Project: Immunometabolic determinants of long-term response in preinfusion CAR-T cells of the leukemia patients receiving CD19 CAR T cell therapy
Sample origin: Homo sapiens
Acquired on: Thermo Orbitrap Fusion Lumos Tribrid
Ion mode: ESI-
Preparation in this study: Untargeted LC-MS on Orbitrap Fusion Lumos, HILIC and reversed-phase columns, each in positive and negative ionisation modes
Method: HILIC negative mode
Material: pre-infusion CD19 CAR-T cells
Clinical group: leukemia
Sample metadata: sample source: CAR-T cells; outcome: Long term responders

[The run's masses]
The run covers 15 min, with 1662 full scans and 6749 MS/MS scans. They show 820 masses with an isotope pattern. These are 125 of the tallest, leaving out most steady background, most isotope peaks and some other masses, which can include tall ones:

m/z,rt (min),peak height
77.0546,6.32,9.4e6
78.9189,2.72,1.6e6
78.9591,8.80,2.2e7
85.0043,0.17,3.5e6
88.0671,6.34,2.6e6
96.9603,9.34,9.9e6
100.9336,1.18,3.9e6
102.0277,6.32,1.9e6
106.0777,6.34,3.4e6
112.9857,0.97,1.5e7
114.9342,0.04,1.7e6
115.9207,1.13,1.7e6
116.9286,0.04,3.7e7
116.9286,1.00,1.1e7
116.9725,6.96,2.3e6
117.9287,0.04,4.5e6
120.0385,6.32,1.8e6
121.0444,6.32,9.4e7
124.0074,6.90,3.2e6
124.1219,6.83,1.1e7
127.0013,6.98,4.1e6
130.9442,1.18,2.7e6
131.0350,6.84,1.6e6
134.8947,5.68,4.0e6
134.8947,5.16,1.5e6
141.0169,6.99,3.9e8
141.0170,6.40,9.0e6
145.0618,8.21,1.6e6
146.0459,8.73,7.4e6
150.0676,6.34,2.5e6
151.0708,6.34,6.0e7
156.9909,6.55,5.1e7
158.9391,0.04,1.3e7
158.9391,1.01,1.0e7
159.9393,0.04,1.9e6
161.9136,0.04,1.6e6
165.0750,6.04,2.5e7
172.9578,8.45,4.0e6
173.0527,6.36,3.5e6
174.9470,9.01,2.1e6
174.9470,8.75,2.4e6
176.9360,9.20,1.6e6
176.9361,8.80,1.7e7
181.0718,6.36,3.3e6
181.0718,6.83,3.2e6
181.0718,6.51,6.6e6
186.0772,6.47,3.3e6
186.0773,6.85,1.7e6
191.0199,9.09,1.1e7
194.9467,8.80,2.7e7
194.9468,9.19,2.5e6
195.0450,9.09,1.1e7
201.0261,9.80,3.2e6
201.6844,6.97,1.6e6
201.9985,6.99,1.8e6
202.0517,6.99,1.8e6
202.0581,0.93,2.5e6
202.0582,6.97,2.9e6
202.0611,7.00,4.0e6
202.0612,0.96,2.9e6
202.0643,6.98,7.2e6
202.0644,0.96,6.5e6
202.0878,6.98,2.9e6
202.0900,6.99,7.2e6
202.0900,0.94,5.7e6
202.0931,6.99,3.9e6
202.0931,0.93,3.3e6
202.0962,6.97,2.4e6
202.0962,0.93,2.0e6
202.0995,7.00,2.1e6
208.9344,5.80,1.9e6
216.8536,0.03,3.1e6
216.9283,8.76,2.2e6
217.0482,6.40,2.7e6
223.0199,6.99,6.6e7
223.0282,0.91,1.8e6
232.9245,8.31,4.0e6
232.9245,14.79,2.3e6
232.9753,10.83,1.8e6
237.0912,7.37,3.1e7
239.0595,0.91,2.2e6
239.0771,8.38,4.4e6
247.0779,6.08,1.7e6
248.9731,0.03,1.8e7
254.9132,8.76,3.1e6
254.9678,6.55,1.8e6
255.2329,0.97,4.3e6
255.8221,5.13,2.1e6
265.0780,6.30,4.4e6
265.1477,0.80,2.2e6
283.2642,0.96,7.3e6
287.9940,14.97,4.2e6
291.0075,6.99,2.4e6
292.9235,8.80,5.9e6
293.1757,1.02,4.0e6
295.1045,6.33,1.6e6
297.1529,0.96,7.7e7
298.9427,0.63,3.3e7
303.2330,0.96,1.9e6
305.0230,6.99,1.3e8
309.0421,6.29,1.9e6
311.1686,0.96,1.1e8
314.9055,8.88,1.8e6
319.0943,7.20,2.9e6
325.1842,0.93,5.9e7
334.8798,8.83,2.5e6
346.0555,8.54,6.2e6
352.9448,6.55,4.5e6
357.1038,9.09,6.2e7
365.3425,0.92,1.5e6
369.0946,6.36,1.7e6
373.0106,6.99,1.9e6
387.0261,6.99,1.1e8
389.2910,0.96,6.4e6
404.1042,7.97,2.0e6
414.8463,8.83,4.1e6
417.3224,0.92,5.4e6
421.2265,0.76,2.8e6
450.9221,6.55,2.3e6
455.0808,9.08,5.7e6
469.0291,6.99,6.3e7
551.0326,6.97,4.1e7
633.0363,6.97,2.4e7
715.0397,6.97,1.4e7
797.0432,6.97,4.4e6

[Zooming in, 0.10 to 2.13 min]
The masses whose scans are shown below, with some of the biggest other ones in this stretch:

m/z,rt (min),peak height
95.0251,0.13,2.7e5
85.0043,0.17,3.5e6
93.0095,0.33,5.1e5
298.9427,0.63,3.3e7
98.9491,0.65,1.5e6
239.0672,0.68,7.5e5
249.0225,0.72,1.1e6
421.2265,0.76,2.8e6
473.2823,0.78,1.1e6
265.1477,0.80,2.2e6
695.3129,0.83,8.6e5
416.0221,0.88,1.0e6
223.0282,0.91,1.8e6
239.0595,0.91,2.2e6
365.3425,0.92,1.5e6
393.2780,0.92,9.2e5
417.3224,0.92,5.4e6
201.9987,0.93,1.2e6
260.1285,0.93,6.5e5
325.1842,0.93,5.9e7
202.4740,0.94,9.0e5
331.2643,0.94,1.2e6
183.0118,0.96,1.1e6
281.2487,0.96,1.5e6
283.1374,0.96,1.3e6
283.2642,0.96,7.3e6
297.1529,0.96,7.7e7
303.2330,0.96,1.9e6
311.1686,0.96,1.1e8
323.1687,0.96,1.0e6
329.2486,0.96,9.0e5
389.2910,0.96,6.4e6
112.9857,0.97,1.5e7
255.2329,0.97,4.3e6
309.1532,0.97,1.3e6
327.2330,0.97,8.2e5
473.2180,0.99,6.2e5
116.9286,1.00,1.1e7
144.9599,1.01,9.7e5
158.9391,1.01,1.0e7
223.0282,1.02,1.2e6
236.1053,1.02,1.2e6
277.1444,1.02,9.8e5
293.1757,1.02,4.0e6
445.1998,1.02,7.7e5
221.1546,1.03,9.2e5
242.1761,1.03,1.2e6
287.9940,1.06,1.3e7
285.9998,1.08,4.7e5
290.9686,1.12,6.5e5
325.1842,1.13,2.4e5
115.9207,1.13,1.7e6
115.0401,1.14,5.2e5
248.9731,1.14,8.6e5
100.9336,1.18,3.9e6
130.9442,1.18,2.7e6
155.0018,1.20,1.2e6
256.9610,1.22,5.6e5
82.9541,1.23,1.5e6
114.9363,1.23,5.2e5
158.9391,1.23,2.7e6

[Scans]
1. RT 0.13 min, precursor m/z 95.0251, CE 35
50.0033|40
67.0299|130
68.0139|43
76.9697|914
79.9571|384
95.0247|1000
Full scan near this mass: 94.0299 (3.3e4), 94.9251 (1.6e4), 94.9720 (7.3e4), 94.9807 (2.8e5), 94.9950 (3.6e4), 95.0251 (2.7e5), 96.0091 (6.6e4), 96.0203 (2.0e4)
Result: Best ion formula, uncertain: C4H3N2O-. The call may need more than this one scan. The spectrum may be mixed.

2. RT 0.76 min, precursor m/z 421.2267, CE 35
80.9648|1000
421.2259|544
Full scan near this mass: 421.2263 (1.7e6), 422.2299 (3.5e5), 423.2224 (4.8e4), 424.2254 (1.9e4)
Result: C20H37O7S-; most likely C20H38O7S as [M-H]-. No structure assigned. A better scan would help confirm this.
Peaks:
m/z 80.9648 HO3S-
m/z 421.2259 precursor

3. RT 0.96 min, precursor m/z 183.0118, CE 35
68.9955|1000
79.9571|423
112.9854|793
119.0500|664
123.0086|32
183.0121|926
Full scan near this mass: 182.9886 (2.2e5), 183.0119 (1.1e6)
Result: Ion formula C8H7O3S-; adduct and structure open. May be an in-source fragment.

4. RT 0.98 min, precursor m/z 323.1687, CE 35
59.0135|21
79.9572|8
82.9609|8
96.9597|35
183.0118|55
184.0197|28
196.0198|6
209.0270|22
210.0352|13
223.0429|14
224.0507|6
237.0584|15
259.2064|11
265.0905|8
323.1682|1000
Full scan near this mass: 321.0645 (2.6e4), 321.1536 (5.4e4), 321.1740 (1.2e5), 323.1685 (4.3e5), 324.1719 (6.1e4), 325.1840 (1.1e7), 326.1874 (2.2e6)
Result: C18H27O3S-; most likely C18H28O3S as [M-H]-. No structure assigned. A better scan would help confirm this.
Candidates for C18H28O3S [M-H]-, with the chance of each:
CCCCCCCC1CCC(C)c2ccc(S(=O)(=O)O)cc21 15%
CCCCCCCCC1CCCc2ccc(S(=O)(=O)O)cc21 (in silico) 3%
something else 82%
Peaks:
m/z 59.0135 C2H3O2-
m/z 183.0118 C8H7O3S- loss of C10H20
m/z 184.0197 C8H8O3S-•
m/z 196.0198 C9H8O3S-•
m/z 209.0270 C10H9O3S- loss of C8H18
m/z 210.0352 C10H10O3S-•
m/z 223.0429 C11H11O3S- loss of C7H16
m/z 224.0507 C11H12O3S-•
m/z 237.0584 C12H13O3S- loss of C6H14
m/z 259.2064 C18H27O- loss of O2S
m/z 265.0905 C14H17O3S- loss of C4H10
m/z 323.1682 precursor

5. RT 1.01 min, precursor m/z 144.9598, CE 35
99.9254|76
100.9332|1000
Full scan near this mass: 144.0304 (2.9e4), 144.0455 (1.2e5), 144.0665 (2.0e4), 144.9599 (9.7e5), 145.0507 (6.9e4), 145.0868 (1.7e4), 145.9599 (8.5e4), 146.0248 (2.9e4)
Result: Likely inorganic or metal-containing ion.

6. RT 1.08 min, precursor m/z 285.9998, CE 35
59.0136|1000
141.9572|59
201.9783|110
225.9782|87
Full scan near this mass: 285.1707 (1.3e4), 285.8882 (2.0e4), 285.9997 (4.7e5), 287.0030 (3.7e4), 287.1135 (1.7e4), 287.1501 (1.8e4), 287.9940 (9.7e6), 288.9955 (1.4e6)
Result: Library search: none. Ranked ion formulas (unconfirmed): C5H10N3O7P2-, score 0.12. Low-mass fragments fit 59.0136 C2H3O2-.

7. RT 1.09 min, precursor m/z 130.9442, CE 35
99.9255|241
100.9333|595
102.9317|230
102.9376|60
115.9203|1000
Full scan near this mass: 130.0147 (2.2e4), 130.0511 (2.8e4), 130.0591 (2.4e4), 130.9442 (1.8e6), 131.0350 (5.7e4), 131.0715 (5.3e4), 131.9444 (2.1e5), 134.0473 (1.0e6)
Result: Likely inorganic or metal-containing ion.

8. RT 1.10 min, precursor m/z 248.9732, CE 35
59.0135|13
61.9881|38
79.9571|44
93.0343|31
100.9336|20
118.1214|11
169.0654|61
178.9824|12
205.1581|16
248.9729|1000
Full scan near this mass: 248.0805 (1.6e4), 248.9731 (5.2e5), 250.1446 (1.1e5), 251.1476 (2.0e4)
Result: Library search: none. Formula: undetermined.

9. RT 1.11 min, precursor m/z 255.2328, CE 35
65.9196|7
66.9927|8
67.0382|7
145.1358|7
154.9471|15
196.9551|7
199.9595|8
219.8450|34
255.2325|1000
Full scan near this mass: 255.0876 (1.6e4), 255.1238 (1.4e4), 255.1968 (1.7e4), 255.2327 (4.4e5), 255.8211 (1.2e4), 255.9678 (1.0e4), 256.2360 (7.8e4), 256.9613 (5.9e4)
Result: Best ion formula, uncertain: C16H31O2-.

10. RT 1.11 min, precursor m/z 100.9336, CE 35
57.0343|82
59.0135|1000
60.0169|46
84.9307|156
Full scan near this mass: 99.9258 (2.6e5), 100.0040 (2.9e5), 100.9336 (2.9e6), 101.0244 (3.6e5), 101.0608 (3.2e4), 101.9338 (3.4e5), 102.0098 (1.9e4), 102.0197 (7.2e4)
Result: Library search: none. Formula: undetermined.

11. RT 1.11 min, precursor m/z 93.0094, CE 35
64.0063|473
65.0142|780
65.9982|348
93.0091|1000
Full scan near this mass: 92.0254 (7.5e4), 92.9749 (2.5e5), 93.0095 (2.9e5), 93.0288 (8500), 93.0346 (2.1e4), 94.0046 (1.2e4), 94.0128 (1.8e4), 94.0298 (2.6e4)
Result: Tentatively 2-(hydroxymethylidene)propanedinitrile, N#CC(C#N)=CO (C4H2N2O, [M-H]-).
Candidates for C4H2N2O [M-H]-, with the chance of each:
2-(hydroxymethylidene)propanedinitrile, N#CC(C#N)=CO 52%
something else 48%
Peaks:
m/z 64.0063 C3N2-•
m/z 65.0142 C3HN2- loss of CO
m/z 65.9982 C3NO- loss of HCN
m/z 93.0091 precursor

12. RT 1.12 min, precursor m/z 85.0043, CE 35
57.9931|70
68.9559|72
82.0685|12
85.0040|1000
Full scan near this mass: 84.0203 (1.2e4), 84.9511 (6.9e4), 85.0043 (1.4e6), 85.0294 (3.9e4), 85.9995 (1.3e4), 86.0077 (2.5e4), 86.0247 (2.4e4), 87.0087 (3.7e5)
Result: C2HN2O2-; most likely C2H2N2O2 as [M-H]-. No structure assigned.

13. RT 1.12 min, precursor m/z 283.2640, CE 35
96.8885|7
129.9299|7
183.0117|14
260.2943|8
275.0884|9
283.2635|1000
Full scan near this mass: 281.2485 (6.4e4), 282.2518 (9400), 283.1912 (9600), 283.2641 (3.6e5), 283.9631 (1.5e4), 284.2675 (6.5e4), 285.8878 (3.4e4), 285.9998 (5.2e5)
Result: Best ion formula, uncertain: C18H35O2-.

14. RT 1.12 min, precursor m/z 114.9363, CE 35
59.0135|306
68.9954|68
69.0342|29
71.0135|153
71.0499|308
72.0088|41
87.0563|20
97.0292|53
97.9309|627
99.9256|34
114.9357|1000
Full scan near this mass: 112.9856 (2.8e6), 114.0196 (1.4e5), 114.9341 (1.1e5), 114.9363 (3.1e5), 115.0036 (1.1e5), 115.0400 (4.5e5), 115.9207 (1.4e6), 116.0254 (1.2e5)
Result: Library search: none. Formula: undetermined. The spectrum may be mixed.

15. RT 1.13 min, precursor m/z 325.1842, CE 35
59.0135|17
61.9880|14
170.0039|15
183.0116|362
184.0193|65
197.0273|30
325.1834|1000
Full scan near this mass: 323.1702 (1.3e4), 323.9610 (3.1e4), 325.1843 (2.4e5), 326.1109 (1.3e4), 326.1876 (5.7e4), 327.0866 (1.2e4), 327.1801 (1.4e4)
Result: Tentatively 4-dodecan-6-ylbenzenesulfonic acid, CCCCCCC(CCCCC)c1ccc(S(=O)(=O)O)cc1 or a related isomer (C18H30O3S, [M-H]-).
Peaks:
m/z 59.0135 C2H3O2-
m/z 183.0116 C8H7O3S- loss of C10H22
m/z 184.0193 C8H8O3S-•
m/z 197.0273 C9H9O3S- loss of C9H20
m/z 325.1834 precursor

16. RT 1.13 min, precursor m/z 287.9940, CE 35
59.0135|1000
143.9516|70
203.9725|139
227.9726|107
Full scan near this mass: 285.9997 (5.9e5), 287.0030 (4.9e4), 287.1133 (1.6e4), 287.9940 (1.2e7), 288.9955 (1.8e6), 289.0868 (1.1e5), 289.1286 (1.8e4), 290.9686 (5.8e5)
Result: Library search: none. Ranked ion formulas (unconfirmed): C8H8N3O5P2-, score 0.08. Losses from the precursor: C2H4O2 to 227.9726. Low-mass fragments fit 59.0135 C2H3O2-.

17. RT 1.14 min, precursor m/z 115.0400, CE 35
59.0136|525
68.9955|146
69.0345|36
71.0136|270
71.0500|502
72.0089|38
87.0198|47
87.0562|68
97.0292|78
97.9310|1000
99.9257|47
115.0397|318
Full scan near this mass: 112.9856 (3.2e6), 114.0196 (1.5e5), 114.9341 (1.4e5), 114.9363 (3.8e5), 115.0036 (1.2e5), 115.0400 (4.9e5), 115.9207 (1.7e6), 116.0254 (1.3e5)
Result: Ion formula C5H7O3-; adduct and structure open. The spectrum may be mixed.
Peaks:
m/z 59.0136 C2H3O2- loss of C3H4O
m/z 71.0136 C3H3O2- loss of C2H4O
m/z 71.0500 C4H7O- loss of CO2
m/z 97.0292 C5H5O2- loss of H2O
m/z 115.0397 precursor

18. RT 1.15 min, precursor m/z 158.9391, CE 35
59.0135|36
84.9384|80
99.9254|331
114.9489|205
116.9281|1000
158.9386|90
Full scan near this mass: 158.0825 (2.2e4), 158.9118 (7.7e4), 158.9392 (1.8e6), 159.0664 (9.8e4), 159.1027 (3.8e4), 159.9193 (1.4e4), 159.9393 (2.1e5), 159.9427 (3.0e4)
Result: Likely inorganic or metal-containing ion.

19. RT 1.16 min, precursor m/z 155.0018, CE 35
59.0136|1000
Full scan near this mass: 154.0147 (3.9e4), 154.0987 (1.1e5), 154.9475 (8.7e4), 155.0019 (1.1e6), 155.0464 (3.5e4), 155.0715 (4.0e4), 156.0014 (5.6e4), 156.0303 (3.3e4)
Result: Best ion formula, uncertain: C3H7O5S-. The call may need more than this one scan.
Candidates for C3H8O5S [M-H]-, with the chance of each:
LLQ, O=S(=O)(O)CC(O)CO 45%
2,2-dihydroxypropane-1-sulfonic acid, CC(O)(O)CS(=O)(=O)O 3%
something else 52%
Peaks:
m/z 59.0136 C2H3O2- loss of CH4O3S

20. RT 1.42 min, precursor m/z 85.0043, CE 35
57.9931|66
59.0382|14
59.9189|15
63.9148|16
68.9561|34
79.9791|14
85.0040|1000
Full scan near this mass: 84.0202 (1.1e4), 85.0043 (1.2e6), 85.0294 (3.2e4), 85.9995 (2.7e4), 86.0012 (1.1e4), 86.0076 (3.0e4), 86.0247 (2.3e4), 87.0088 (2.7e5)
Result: Ion formula C2HN2O2-; adduct and structure open. A better scan would help confirm this.

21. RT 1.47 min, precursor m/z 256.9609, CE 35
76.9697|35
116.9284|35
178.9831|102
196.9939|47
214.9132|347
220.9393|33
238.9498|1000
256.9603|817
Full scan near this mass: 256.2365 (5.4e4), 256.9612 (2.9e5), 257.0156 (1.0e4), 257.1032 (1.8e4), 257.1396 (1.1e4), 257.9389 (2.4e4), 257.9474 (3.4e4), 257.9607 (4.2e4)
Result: Likely inorganic or metal-containing ion.

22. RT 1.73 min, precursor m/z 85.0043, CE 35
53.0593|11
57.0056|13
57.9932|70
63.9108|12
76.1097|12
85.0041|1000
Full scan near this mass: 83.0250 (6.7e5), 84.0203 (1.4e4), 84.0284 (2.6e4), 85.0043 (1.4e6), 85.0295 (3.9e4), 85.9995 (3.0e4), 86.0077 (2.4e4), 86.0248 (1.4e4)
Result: C2HN2O2-; most likely C2H2N2O2 as [M-H]-. No structure assigned.
Candidates for C2H2N2O2 [M-H]-, with the chance of each:
1-cyano-N-hydroxyformamide, N#CC(=O)NO 6%
Sydnone, O=c1cn[nH]o1 4%
something else 90%
Peaks:
m/z 57.9932 CNO2- loss of HCN
m/z 85.0041 precursor

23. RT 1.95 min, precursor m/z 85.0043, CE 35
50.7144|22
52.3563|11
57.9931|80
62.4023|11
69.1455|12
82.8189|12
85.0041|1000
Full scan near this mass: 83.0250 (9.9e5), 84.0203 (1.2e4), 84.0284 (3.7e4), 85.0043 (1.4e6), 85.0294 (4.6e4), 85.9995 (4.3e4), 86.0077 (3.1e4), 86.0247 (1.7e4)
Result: C2HN2O2-; most likely C2H2N2O2 as [M-H]-. No structure assigned. A better scan would help confirm this.
Candidates for C2H2N2O2 [M-H]-, with the chance of each:
1-cyano-N-hydroxyformamide, N#CC(=O)NO 22%
something else 78%
Peaks:
m/z 57.9931 CNO2- loss of HCN
m/z 85.0041 precursor

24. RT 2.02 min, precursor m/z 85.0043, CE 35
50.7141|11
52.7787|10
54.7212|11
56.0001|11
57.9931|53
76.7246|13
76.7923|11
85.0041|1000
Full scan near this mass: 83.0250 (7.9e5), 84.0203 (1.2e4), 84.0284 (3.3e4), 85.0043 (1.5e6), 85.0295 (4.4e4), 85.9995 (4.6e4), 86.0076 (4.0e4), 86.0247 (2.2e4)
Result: Ion formula C2HN2O2-; adduct and structure open. A better scan would help confirm this.

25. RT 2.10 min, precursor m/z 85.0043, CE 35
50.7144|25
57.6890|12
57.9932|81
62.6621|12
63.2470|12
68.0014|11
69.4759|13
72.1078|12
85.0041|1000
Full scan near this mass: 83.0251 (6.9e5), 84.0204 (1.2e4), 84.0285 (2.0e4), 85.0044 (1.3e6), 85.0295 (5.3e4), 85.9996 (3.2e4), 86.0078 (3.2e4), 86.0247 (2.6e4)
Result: C2HN2O2-; most likely C2H2N2O2 as [M-H]-. No structure assigned.
Candidates for C2H2N2O2 [M-H]-, with the chance of each:
1-cyano-N-hydroxyformamide, N#CC(=O)NO 50%
Furoxan, [O-][n+]1ccno1 7%
something else 43%
Peaks:
m/z 57.9932 CNO2- loss of HCN
m/z 68.0014 C2N2O-•
m/z 85.0041 precursor

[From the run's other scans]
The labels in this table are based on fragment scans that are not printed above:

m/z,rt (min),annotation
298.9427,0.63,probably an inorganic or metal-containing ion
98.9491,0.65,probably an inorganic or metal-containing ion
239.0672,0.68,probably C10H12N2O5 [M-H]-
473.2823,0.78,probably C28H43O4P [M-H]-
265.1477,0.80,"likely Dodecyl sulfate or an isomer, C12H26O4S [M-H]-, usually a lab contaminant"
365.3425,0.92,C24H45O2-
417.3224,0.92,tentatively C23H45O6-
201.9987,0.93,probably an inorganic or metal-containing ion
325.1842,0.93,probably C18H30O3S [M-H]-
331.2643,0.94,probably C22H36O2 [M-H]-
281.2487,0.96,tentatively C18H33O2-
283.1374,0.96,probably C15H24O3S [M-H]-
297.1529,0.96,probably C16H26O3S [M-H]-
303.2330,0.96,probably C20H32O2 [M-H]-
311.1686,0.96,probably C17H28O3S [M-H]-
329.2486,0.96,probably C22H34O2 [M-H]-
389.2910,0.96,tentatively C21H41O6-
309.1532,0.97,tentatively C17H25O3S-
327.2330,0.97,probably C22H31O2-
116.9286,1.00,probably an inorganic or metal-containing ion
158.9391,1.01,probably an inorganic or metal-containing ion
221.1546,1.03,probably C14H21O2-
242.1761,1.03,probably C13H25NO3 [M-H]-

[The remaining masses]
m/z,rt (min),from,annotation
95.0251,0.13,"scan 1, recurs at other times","tentatively C4H3N2O- (the spectrum may be mixed) (perhaps background, or a peak's tail)"
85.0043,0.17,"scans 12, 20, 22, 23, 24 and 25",probably C2H2N2O2 [M-H]-
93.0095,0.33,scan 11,"tentatively 2-(hydroxymethylidene)propanedinitrile, C4H2N2O [M-H]-"
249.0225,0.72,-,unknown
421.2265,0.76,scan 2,probably C20H38O7S [M-H]-
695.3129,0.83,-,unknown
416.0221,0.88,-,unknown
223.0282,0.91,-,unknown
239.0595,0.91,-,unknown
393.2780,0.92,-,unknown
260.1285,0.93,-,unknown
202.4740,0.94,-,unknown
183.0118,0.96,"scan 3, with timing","C8H7O3S-, probably an in-source fragment of the molecule that gives 323.1687 (C18H28O3S)"
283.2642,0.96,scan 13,tentatively C18H35O2-
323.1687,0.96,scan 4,probably C18H28O3S [M-H]-
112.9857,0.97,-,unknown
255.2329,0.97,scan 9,tentatively C16H31O2-
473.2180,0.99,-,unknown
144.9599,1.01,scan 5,probably an inorganic or metal-containing ion
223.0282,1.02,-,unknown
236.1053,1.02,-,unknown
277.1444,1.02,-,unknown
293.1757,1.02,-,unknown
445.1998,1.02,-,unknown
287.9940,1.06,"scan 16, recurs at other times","unknown (perhaps background, or a peak's tail)"
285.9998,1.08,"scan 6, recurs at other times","unknown (perhaps background, or a peak's tail)"
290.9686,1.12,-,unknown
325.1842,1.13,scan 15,"tentatively 4-dodecan-6-ylbenzenesulfonic acid or an isomer, C18H30O3S [M-H]-, usually a lab contaminant"
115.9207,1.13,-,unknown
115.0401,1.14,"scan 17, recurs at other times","C5H7O3- (the spectrum may be mixed) (perhaps background, or a peak's tail)"
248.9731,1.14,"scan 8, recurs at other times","unknown (perhaps background, or a peak's tail)"
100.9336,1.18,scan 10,unknown
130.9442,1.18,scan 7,probably an inorganic or metal-containing ion
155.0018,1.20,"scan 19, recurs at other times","tentatively C3H7O5S- (perhaps background, or a peak's tail)"
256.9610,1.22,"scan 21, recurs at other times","probably an inorganic or metal-containing ion (perhaps background, or a peak's tail)"
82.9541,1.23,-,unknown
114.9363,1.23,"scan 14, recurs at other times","unknown (perhaps background, or a peak's tail)"
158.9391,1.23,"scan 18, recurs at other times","probably an inorganic or metal-containing ion (perhaps background, or a peak's tail)"

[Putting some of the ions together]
- At 0.96 min, 2 masses probably come from one molecule, C18H28O3S: 323.1687 [M-H]- and 183.0118 fragment.